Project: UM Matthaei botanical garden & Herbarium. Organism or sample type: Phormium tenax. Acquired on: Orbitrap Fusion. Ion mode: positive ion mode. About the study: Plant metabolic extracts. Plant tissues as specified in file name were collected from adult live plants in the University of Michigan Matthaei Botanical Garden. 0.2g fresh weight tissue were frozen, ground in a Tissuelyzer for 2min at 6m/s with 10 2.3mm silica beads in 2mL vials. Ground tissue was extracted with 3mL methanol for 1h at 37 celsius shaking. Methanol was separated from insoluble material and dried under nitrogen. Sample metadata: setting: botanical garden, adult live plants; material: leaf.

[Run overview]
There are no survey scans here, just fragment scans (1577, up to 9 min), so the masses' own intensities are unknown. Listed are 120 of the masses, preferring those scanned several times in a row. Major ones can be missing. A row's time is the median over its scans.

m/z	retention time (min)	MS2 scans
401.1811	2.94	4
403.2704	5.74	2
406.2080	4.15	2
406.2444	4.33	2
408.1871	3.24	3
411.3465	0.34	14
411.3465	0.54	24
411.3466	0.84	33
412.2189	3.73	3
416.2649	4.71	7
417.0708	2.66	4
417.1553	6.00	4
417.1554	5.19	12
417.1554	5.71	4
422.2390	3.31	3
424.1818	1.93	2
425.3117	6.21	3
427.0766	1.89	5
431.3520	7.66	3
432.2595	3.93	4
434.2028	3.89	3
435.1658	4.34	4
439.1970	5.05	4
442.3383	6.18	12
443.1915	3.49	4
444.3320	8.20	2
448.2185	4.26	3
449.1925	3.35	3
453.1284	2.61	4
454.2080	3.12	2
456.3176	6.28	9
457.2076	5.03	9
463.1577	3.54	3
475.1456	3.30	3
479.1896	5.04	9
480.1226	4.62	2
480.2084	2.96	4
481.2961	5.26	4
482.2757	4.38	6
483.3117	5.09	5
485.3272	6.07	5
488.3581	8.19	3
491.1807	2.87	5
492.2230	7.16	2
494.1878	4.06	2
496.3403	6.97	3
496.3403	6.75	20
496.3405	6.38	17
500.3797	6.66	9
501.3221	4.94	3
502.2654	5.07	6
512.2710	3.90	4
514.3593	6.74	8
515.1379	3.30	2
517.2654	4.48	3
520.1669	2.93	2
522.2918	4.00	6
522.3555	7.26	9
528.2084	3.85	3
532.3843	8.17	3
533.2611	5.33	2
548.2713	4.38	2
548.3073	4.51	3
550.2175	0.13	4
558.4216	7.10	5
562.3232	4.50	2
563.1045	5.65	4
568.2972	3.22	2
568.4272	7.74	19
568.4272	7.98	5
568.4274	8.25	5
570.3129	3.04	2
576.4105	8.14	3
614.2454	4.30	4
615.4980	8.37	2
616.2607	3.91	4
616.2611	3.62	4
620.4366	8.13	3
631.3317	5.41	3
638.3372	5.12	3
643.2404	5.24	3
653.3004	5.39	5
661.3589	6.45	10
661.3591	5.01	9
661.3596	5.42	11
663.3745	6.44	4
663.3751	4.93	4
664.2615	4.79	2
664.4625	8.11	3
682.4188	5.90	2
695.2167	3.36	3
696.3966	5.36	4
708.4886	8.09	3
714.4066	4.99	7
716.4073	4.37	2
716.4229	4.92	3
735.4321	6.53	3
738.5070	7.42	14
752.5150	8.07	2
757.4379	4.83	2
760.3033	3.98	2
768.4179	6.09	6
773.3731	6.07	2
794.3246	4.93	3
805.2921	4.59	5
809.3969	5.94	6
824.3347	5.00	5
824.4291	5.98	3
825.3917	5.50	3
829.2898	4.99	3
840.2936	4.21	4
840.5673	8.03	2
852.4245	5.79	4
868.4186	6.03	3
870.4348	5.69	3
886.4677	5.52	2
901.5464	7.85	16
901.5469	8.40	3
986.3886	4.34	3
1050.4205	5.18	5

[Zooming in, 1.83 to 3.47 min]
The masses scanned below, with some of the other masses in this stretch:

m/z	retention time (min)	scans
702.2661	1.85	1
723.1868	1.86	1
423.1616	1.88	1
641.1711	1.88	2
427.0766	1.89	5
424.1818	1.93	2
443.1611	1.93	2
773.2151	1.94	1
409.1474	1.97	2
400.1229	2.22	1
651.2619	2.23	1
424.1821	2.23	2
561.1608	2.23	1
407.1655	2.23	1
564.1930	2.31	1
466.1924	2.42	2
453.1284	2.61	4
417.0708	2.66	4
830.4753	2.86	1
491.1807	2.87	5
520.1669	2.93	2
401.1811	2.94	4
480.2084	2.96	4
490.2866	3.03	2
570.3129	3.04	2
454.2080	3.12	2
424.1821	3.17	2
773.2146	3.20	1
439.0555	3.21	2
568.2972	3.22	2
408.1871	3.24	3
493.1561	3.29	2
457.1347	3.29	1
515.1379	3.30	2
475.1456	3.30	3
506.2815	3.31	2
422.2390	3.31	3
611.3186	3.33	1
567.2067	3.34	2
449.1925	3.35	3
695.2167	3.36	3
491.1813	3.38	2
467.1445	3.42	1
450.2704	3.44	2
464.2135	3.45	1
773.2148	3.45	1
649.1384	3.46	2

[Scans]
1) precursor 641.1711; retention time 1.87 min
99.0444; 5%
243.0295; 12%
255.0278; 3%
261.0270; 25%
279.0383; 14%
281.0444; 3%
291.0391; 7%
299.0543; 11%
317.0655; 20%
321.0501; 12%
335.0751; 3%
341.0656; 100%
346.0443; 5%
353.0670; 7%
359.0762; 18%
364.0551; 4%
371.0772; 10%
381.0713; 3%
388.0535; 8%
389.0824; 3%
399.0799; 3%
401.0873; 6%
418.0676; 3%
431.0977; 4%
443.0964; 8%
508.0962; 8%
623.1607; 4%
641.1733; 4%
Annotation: Tentative composition C28H33O17+.
Assigned peaks: 99.0444 C5H7O2+ | 243.0295 C13H7O5+ | 299.0543 C16H11O6+ | 317.0655 C16H13O7+ | 341.0656 C18H13O7+ | 353.0670 C19H13O7+ | 359.0762 C18H15O8+ | 371.0772 C19H15O8+ | 401.0873 C20H17O9+ | 443.0964 C22H19O10+ (C6H14O7 lost) | 623.1607 C28H31O16+ (H2O lost) | 641.1733 C28H33O17+ (precursor)

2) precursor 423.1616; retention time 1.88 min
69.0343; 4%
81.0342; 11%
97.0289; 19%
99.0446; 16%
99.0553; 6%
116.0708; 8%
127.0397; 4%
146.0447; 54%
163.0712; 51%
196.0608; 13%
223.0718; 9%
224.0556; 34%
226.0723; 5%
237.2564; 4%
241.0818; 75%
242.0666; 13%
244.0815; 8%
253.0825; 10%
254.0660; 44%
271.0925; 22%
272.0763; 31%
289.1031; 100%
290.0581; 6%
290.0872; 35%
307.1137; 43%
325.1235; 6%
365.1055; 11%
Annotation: C16H27N2O11+; most likely C16H26N2O11 as [M+H]+. No structure assigned.
Assigned peaks: 69.0343 C4H5O+ | 81.0342 C5H5O+ | 97.0289 C5H5O2+ | 99.0446 C5H7O2+ | 99.0553 C4H7N2O+ | 116.0708 C5H10NO2+ | 127.0397 C6H7O3+ | 146.0447 C5H8NO4+ | 163.0712 C5H11N2O4+ | 196.0608 C9H10NO4+ | 223.0718 C10H11N2O4+ | 224.0556 C10H10NO5+ | 241.0818 C10H13N2O5+ (C6H14O6 lost) | 242.0666 C10H12NO6+ (C6H15NO5 lost) | 244.0815 C10H14NO6+ (C6H13NO5 lost) | 271.0925 C11H15N2O6+ (C5H12O5 lost) | 272.0763 C11H14NO7+ (C5H13NO4 lost) | 289.1031 C11H17N2O7+ (C5H10O4 lost) | 290.0872 C11H16NO8+ (C5H11NO3 lost) | 307.1137 C11H19N2O8+ (C5H8O3 lost) | 325.1235 C11H21N2O9+ (C5H6O2 lost)

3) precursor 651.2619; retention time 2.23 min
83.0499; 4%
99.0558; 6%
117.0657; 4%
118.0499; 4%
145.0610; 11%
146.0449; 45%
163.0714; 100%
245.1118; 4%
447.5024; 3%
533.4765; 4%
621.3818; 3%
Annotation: Small ions: 146.0449 C5H8NO4+, 145.0610 C5H9N2O3+, 99.0558 C4H7N2O+. Formula candidates: C27H43N2O16+ 0.43.

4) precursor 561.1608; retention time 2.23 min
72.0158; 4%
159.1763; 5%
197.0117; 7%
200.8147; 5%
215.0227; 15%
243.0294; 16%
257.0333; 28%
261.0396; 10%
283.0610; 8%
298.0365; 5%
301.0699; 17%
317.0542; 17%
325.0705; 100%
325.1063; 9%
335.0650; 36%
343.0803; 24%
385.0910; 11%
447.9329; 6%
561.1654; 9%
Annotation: Tentative composition C27H29O13+.
Assigned peaks: 243.0294 C13H7O5+ | 261.0396 C13H9O6+ | 283.0610 C16H11O5+ | 301.0699 C16H13O6+ | 325.0705 C18H13O6+ | 325.1063 C19H17O5+ | 343.0803 C18H15O7+ | 385.0910 C20H17O8+ (C7H12O5 lost) | 561.1654 C27H29O13+ (precursor)

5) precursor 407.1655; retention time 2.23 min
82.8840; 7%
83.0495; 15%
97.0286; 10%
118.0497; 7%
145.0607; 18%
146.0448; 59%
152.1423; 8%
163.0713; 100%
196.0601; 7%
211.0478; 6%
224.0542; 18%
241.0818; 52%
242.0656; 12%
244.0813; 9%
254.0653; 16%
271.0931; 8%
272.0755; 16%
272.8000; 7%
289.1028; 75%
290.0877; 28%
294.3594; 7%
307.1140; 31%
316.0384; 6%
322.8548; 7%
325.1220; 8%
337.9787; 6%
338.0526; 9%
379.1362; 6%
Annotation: Small ions: 146.0448 C5H8NO4+, 145.0607 C5H9N2O3+, 118.0497 C4H8NO3+, 97.0286 C5H5O2+, 83.0495 C5H7O+. Formula candidates: C16H27N2O10+ 0.10.

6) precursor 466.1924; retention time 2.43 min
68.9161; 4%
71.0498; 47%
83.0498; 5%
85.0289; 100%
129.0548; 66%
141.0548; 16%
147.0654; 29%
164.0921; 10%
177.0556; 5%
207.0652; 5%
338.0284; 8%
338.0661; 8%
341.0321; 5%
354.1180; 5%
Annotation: C19H32NO12+; most likely C19H28O12 as [M+NH4]+. No structure assigned.
Assigned peaks: 71.0498 C4H7O+ | 83.0498 C5H7O+ | 85.0289 C4H5O2+ | 129.0548 C6H9O3+ | 141.0548 C7H9O3+ | 147.0654 C6H11O4+ | 164.0921 C6H14NO4+ | 177.0556 C10H9O3+ | 207.0652 C11H11O4+ | 354.1180 C16H20NO8+

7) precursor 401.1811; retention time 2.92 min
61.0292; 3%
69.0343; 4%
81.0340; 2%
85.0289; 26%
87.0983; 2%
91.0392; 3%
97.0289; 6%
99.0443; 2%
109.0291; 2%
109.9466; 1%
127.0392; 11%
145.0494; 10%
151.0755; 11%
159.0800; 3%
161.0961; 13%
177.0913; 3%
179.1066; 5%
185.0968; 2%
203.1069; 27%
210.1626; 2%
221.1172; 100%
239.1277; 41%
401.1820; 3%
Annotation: Ion formula C19H29O9+; adduct and structure open.
Assigned peaks: 85.0289 C4H5O2+ | 97.0289 C5H5O2+ | 127.0392 C6H7O3+ | 145.0494 C6H9O4+ | 151.0755 C9H11O2+ | 161.0961 C11H13O+ | 179.1066 C11H15O2+ | 203.1069 C13H15O2+ (C6H14O7 lost) | 221.1172 C13H17O3+ (C6H12O6 lost) | 239.1277 C13H19O4+ (C6H10O5 lost) | 401.1820 C19H29O9+ (precursor)

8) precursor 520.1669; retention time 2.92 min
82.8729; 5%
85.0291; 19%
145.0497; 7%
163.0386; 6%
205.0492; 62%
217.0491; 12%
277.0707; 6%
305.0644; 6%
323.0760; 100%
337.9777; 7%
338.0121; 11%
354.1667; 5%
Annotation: C21H30NO14+; most likely C21H26O14 as [M+NH4]+. No structure assigned.
Assigned peaks: 85.0291 C4H5O2+ | 145.0497 C6H9O4+ | 163.0386 C9H7O3+ | 205.0492 C11H9O4+ | 217.0491 C12H9O4+ | 277.0707 C14H13O6+ | 323.0760 C15H15O8+ (C6H15NO6 lost) | 338.0121 C10H10O13+•

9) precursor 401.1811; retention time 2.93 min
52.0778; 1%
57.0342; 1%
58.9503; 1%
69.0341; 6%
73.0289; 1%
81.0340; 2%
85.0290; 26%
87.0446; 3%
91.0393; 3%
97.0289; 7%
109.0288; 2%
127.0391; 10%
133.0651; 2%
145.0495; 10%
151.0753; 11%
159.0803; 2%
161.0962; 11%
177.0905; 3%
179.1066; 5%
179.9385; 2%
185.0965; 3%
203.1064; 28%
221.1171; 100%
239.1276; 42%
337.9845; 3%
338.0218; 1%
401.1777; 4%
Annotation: Ion formula C19H29O9+; adduct and structure open.
Assigned peaks: 69.0341 C4H5O+ | 85.0290 C4H5O2+ | 97.0289 C5H5O2+ | 127.0391 C6H7O3+ | 145.0495 C6H9O4+ | 151.0753 C9H11O2+ | 161.0962 C11H13O+ | 179.1066 C11H15O2+ | 203.1064 C13H15O2+ (C6H14O7 lost) | 221.1171 C13H17O3+ (C6H12O6 lost) | 239.1276 C13H19O4+ (C6H10O5 lost) | 401.1777 C19H29O9+ (precursor)

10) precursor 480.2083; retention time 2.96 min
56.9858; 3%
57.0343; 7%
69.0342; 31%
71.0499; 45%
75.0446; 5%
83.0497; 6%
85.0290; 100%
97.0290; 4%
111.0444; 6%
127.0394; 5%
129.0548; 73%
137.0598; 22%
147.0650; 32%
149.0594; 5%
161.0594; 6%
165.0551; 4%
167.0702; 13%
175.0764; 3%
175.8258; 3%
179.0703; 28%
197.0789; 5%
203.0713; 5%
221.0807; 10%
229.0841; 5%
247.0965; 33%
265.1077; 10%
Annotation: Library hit: Verbasoside; C20H30O12; [M+NH4]+; CC1OC(OC2C(O)C(CO)OC(OCCc3ccc(O)c(O)c3)C2O)C(O)C(O)C1O. No standard was run, so an isomer is possible.
Assigned peaks: 69.0342 C4H5O+ | 71.0499 C4H7O+ | 75.0446 C3H7O2+ | 83.0497 C5H7O+ | 85.0290 C4H5O2+ | 97.0290 C5H5O2+ | 111.0444 C6H7O2+ | 127.0394 C6H7O3+ | 129.0548 C6H9O3+ | 137.0598 C8H9O2+ | 147.0650 C6H11O4+ | 167.0702 C9H11O3+ | 179.0703 C10H11O3+ | 203.0713 C12H11O3+ | 221.0807 C12H13O4+ | 247.0965 C14H15O4+

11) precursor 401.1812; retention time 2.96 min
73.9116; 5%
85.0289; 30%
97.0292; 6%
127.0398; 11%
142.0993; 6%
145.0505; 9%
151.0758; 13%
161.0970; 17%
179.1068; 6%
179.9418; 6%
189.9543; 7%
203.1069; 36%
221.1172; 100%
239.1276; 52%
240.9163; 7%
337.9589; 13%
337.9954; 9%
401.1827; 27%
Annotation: Ion formula C19H29O9+; adduct and structure open.
Assigned peaks: 85.0289 C4H5O2+ | 97.0292 C5H5O2+ | 127.0398 C6H7O3+ | 145.0505 C6H9O4+ | 151.0758 C9H11O2+ | 161.0970 C11H13O+ | 179.1068 C11H15O2+ | 203.1069 C13H15O2+ (C6H14O7 lost) | 221.1172 C13H17O3+ (C6H12O6 lost) | 239.1276 C13H19O4+ (C6H10O5 lost) | 401.1827 C19H29O9+ (precursor)

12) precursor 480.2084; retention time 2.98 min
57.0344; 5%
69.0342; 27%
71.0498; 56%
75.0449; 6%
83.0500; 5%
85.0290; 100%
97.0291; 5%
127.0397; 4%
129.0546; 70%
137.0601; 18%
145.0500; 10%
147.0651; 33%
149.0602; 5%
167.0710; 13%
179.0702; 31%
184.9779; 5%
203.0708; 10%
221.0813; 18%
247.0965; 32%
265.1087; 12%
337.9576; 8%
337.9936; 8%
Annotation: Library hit: Verbasoside; C20H30O12; [M+NH4]+; CC1OC(OC2C(O)C(CO)OC(OCCc3ccc(O)c(O)c3)C2O)C(O)C(O)C1O. No standard was run, so an isomer is possible.
Assigned peaks: 69.0342 C4H5O+ | 71.0498 C4H7O+ | 75.0449 C3H7O2+ | 83.0500 C5H7O+ | 85.0290 C4H5O2+ | 97.0291 C5H5O2+ | 127.0397 C6H7O3+ | 129.0546 C6H9O3+ | 137.0601 C8H9O2+ | 145.0500 C6H9O4+ | 147.0651 C6H11O4+ | 167.0710 C9H11O3+ | 179.0702 C10H11O3+ | 203.0708 C12H11O3+ | 221.0813 C12H13O4+ | 247.0965 C14H15O4+

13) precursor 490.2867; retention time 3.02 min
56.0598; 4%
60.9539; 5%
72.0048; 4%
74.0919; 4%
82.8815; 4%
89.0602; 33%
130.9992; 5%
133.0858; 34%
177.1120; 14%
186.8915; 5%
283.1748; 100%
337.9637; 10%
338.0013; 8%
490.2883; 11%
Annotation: Formula candidates: C20H44NO12+ 0.50. Top candidate: [M+NH4]+ of C20H40O12. If C20H44NO12+: fragments: 283.1748 C12H27O7+, 177.1120 C8H17O4+, 133.0858 C6H13O3+, 89.0602 C4H9O2+.

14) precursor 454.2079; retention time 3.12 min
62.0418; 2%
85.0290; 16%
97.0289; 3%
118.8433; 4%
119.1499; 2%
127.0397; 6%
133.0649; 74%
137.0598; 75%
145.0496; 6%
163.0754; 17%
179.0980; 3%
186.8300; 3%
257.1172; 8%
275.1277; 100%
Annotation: C22H32NO9+; most likely C22H28O9 as [M+NH4]+. No structure assigned.
Assigned peaks: 85.0290 C4H5O2+ | 127.0397 C6H7O3+ | 133.0649 C9H9O+ | 137.0598 C8H9O2+ | 145.0496 C6H9O4+ | 163.0754 C10H11O2+ | 257.1172 C16H17O3+ (C6H15NO6 lost) | 275.1277 C16H19O4+ (C6H13NO5 lost)

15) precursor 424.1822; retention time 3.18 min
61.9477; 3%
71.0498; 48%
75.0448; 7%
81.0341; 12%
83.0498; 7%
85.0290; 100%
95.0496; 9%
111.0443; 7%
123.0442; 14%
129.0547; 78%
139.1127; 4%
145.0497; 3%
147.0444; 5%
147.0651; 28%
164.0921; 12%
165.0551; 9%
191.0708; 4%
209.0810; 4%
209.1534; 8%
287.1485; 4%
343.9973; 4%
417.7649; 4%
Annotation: C17H30NO11+; most likely C17H26O11 as [M+NH4]+. No structure assigned. Class: Organooxygen compounds.
Assigned peaks: 71.0498 C4H7O+ | 75.0448 C3H7O2+ | 81.0341 C5H5O+ | 83.0498 C5H7O+ | 85.0290 C4H5O2+ | 95.0496 C6H7O+ | 111.0443 C6H7O2+ | 123.0442 C7H7O2+ | 129.0547 C6H9O3+ | 139.1127 C9H15O+ | 147.0444 C9H7O2+ | 147.0651 C6H11O4+ | 164.0921 C6H14NO4+ | 165.0551 C9H9O3+ | 209.0810 C11H13O4+ | 209.1534 C13H21O2+

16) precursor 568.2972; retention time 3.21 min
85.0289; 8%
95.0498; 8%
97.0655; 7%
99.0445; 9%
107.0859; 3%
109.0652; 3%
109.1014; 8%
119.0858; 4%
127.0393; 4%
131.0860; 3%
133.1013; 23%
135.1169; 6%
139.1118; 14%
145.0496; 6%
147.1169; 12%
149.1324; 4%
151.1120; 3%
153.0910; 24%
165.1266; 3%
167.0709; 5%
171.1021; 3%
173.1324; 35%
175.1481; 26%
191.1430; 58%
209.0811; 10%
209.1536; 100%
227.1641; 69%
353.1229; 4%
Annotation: C25H46NO13+; most likely C25H42O13 as [M+NH4]+. No structure assigned.
Assigned peaks: 85.0289 C4H5O2+ | 95.0498 C6H7O+ | 97.0655 C6H9O+ | 99.0445 C5H7O2+ | 109.1014 C8H13+ | 119.0858 C9H11+ | 133.1013 C10H13+ | 135.1169 C10H15+ | 139.1118 C9H15O+ | 145.0496 C6H9O4+ | 147.1169 C11H15+ | 153.0910 C9H13O2+ | 167.0709 C9H11O3+ | 173.1324 C13H17+ | 175.1481 C13H19+ | 191.1430 C13H19O+ | 209.0811 C11H13O4+ | 209.1536 C13H21O2+ | 227.1641 C13H23O3+

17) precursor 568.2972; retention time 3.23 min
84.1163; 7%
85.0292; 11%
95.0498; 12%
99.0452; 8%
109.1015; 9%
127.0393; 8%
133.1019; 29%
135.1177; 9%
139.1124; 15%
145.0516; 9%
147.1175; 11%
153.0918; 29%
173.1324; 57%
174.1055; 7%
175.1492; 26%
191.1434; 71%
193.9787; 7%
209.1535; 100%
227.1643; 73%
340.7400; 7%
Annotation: C25H46NO13+; most likely C25H42O13 as [M+NH4]+. No structure assigned.
Assigned peaks: 85.0292 C4H5O2+ | 95.0498 C6H7O+ | 109.1015 C8H13+ | 127.0393 C6H7O3+ | 133.1019 C10H13+ | 135.1177 C10H15+ | 139.1124 C9H15O+ | 147.1175 C11H15+ | 153.0918 C9H13O2+ | 173.1324 C13H17+ | 175.1492 C13H19+ | 191.1434 C13H19O+ | 209.1535 C13H21O2+ | 227.1643 C13H23O3+

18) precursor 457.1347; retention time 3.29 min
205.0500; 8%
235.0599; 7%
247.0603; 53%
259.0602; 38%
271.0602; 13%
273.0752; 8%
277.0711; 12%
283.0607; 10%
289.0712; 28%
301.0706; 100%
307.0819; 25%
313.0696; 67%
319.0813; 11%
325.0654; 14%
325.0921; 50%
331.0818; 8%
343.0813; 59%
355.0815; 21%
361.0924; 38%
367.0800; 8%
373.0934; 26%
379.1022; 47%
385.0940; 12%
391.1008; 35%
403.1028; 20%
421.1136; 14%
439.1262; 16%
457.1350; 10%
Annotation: Ion formula C20H25O12+; adduct and structure open.
Assigned peaks: 205.0500 C11H9O4+ | 235.0599 C12H11O5+ | 247.0603 C13H11O5+ | 259.0602 C14H11O5+ (C6H14O7 lost) | 273.0752 C15H13O5+ (C5H12O7 lost) | 277.0711 C14H13O6+ (C6H12O6 lost) | 289.0712 C15H13O6+ (C5H12O6 lost) | 307.0819 C15H15O7+ (C5H10O5 lost) | 319.0813 C16H15O7+ (C4H10O5 lost) | 325.0921 C15H17O8+ (C5H8O4 lost) | 331.0818 C17H15O7+ | 343.0813 C18H15O7+ | 355.0815 C19H15O7+ | 361.0924 C18H17O8+ | 373.0934 C19H17O8+ | 379.1022 C18H19O9+ (C2H6O3 lost) | 403.1028 C20H19O9+ (3 H2O lost) | 421.1136 C20H21O10+ (2 H2O lost) | 457.1350 C20H25O12+ (precursor)

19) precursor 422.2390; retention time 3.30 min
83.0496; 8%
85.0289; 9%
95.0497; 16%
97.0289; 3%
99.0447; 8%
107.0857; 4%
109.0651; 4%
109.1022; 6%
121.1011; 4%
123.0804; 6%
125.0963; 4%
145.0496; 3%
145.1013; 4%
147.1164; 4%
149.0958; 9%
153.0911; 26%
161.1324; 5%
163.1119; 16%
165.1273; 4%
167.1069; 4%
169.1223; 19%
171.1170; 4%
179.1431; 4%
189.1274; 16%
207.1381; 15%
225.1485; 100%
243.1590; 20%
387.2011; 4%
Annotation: C19H36NO9+; most likely C19H32O9 as [M+NH4]+. No structure assigned.
Assigned peaks: 83.0496 C5H7O+ | 85.0289 C4H5O2+ | 95.0497 C6H7O+ | 99.0447 C5H7O2+ | 109.1022 C8H13+ | 123.0804 C8H11O+ | 145.1013 C11H13+ | 149.0958 C10H13O+ | 153.0911 C9H13O2+ | 161.1324 C12H17+ | 163.1119 C11H15O+ | 165.1273 C11H17O+ | 169.1223 C10H17O2+ | 171.1170 C13H15+ | 189.1274 C13H17O+ | 207.1381 C13H19O2+ | 225.1485 C13H21O3+ (C6H15NO6 lost) | 243.1590 C13H23O4+ (C6H13NO5 lost)

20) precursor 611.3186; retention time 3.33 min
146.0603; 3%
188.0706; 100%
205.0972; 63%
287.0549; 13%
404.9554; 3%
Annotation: Formula candidates: C30H47N2O11+ 0.26.

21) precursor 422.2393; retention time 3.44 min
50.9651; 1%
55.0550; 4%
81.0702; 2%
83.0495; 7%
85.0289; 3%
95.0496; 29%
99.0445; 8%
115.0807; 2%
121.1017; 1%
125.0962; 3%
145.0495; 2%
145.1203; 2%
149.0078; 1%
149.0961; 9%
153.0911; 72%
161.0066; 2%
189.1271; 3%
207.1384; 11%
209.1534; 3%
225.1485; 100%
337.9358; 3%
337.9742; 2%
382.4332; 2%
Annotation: C19H36NO9+; most likely C19H32O9 as [M+NH4]+. No structure assigned.
Assigned peaks: 55.0550 C4H7+ | 83.0495 C5H7O+ | 95.0496 C6H7O+ | 99.0445 C5H7O2+ | 149.0961 C10H13O+ | 153.0911 C9H13O2+ | 207.1384 C13H19O2+ | 225.1485 C13H21O3+ (C6H15NO6 lost)

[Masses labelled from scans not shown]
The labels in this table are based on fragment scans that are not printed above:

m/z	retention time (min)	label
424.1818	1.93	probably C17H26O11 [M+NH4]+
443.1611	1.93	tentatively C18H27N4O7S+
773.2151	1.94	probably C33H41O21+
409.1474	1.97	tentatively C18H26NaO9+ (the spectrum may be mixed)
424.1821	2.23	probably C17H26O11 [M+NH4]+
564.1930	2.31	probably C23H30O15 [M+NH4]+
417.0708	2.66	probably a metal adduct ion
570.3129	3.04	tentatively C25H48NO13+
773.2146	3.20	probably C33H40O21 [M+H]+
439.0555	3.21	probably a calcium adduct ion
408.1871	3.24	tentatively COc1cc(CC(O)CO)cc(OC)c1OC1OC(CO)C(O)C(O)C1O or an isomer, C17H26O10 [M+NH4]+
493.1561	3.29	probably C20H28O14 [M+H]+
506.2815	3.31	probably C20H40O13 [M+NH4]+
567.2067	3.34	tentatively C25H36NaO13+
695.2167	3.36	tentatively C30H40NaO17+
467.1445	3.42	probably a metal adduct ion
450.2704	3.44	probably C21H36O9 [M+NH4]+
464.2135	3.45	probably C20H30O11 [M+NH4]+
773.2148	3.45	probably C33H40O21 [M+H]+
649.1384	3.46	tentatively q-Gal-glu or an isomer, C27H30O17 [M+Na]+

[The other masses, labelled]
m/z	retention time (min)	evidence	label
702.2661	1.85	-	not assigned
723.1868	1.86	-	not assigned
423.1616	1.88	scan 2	probably C16H26N2O11 [M+H]+
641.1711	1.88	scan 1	tentatively C28H33O17+
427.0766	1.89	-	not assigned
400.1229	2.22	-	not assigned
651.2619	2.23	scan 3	not assigned
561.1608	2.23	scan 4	tentatively C27H29O13+
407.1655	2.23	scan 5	not assigned
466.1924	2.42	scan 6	probably C19H28O12 [M+NH4]+
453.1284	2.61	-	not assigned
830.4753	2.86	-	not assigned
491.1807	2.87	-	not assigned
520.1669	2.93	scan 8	probably C21H26O14 [M+NH4]+
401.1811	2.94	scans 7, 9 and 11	C19H29O9+
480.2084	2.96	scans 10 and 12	putatively Verbasoside or an isomer, C20H30O12 [M+NH4]+
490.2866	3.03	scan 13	not assigned
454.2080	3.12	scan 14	probably C22H28O9 [M+NH4]+
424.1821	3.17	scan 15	probably C17H26O11 [M+NH4]+
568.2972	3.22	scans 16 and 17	probably C25H42O13 [M+NH4]+
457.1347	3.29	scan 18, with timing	probably [M+H-2H2O]+ of the molecule that gives 493.1561 (C20H28O14)
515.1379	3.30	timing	probably [M+Na]+ of the molecule that gives 493.1561 (C20H28O14)
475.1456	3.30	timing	probably [M+H-H2O]+ of the molecule that gives 493.1561 (C20H28O14)
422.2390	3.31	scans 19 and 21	probably C19H32O9 [M+NH4]+
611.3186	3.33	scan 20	not assigned
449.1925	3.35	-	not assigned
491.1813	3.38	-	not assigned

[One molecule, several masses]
- At 3.29 min, 4 masses probably come from one molecule, C20H28O14: 493.1561 [M+H]+, 515.1379 [M+Na]+, 475.1456 [M+H-H2O]+ and 457.1347 [M+H-2H2O]+.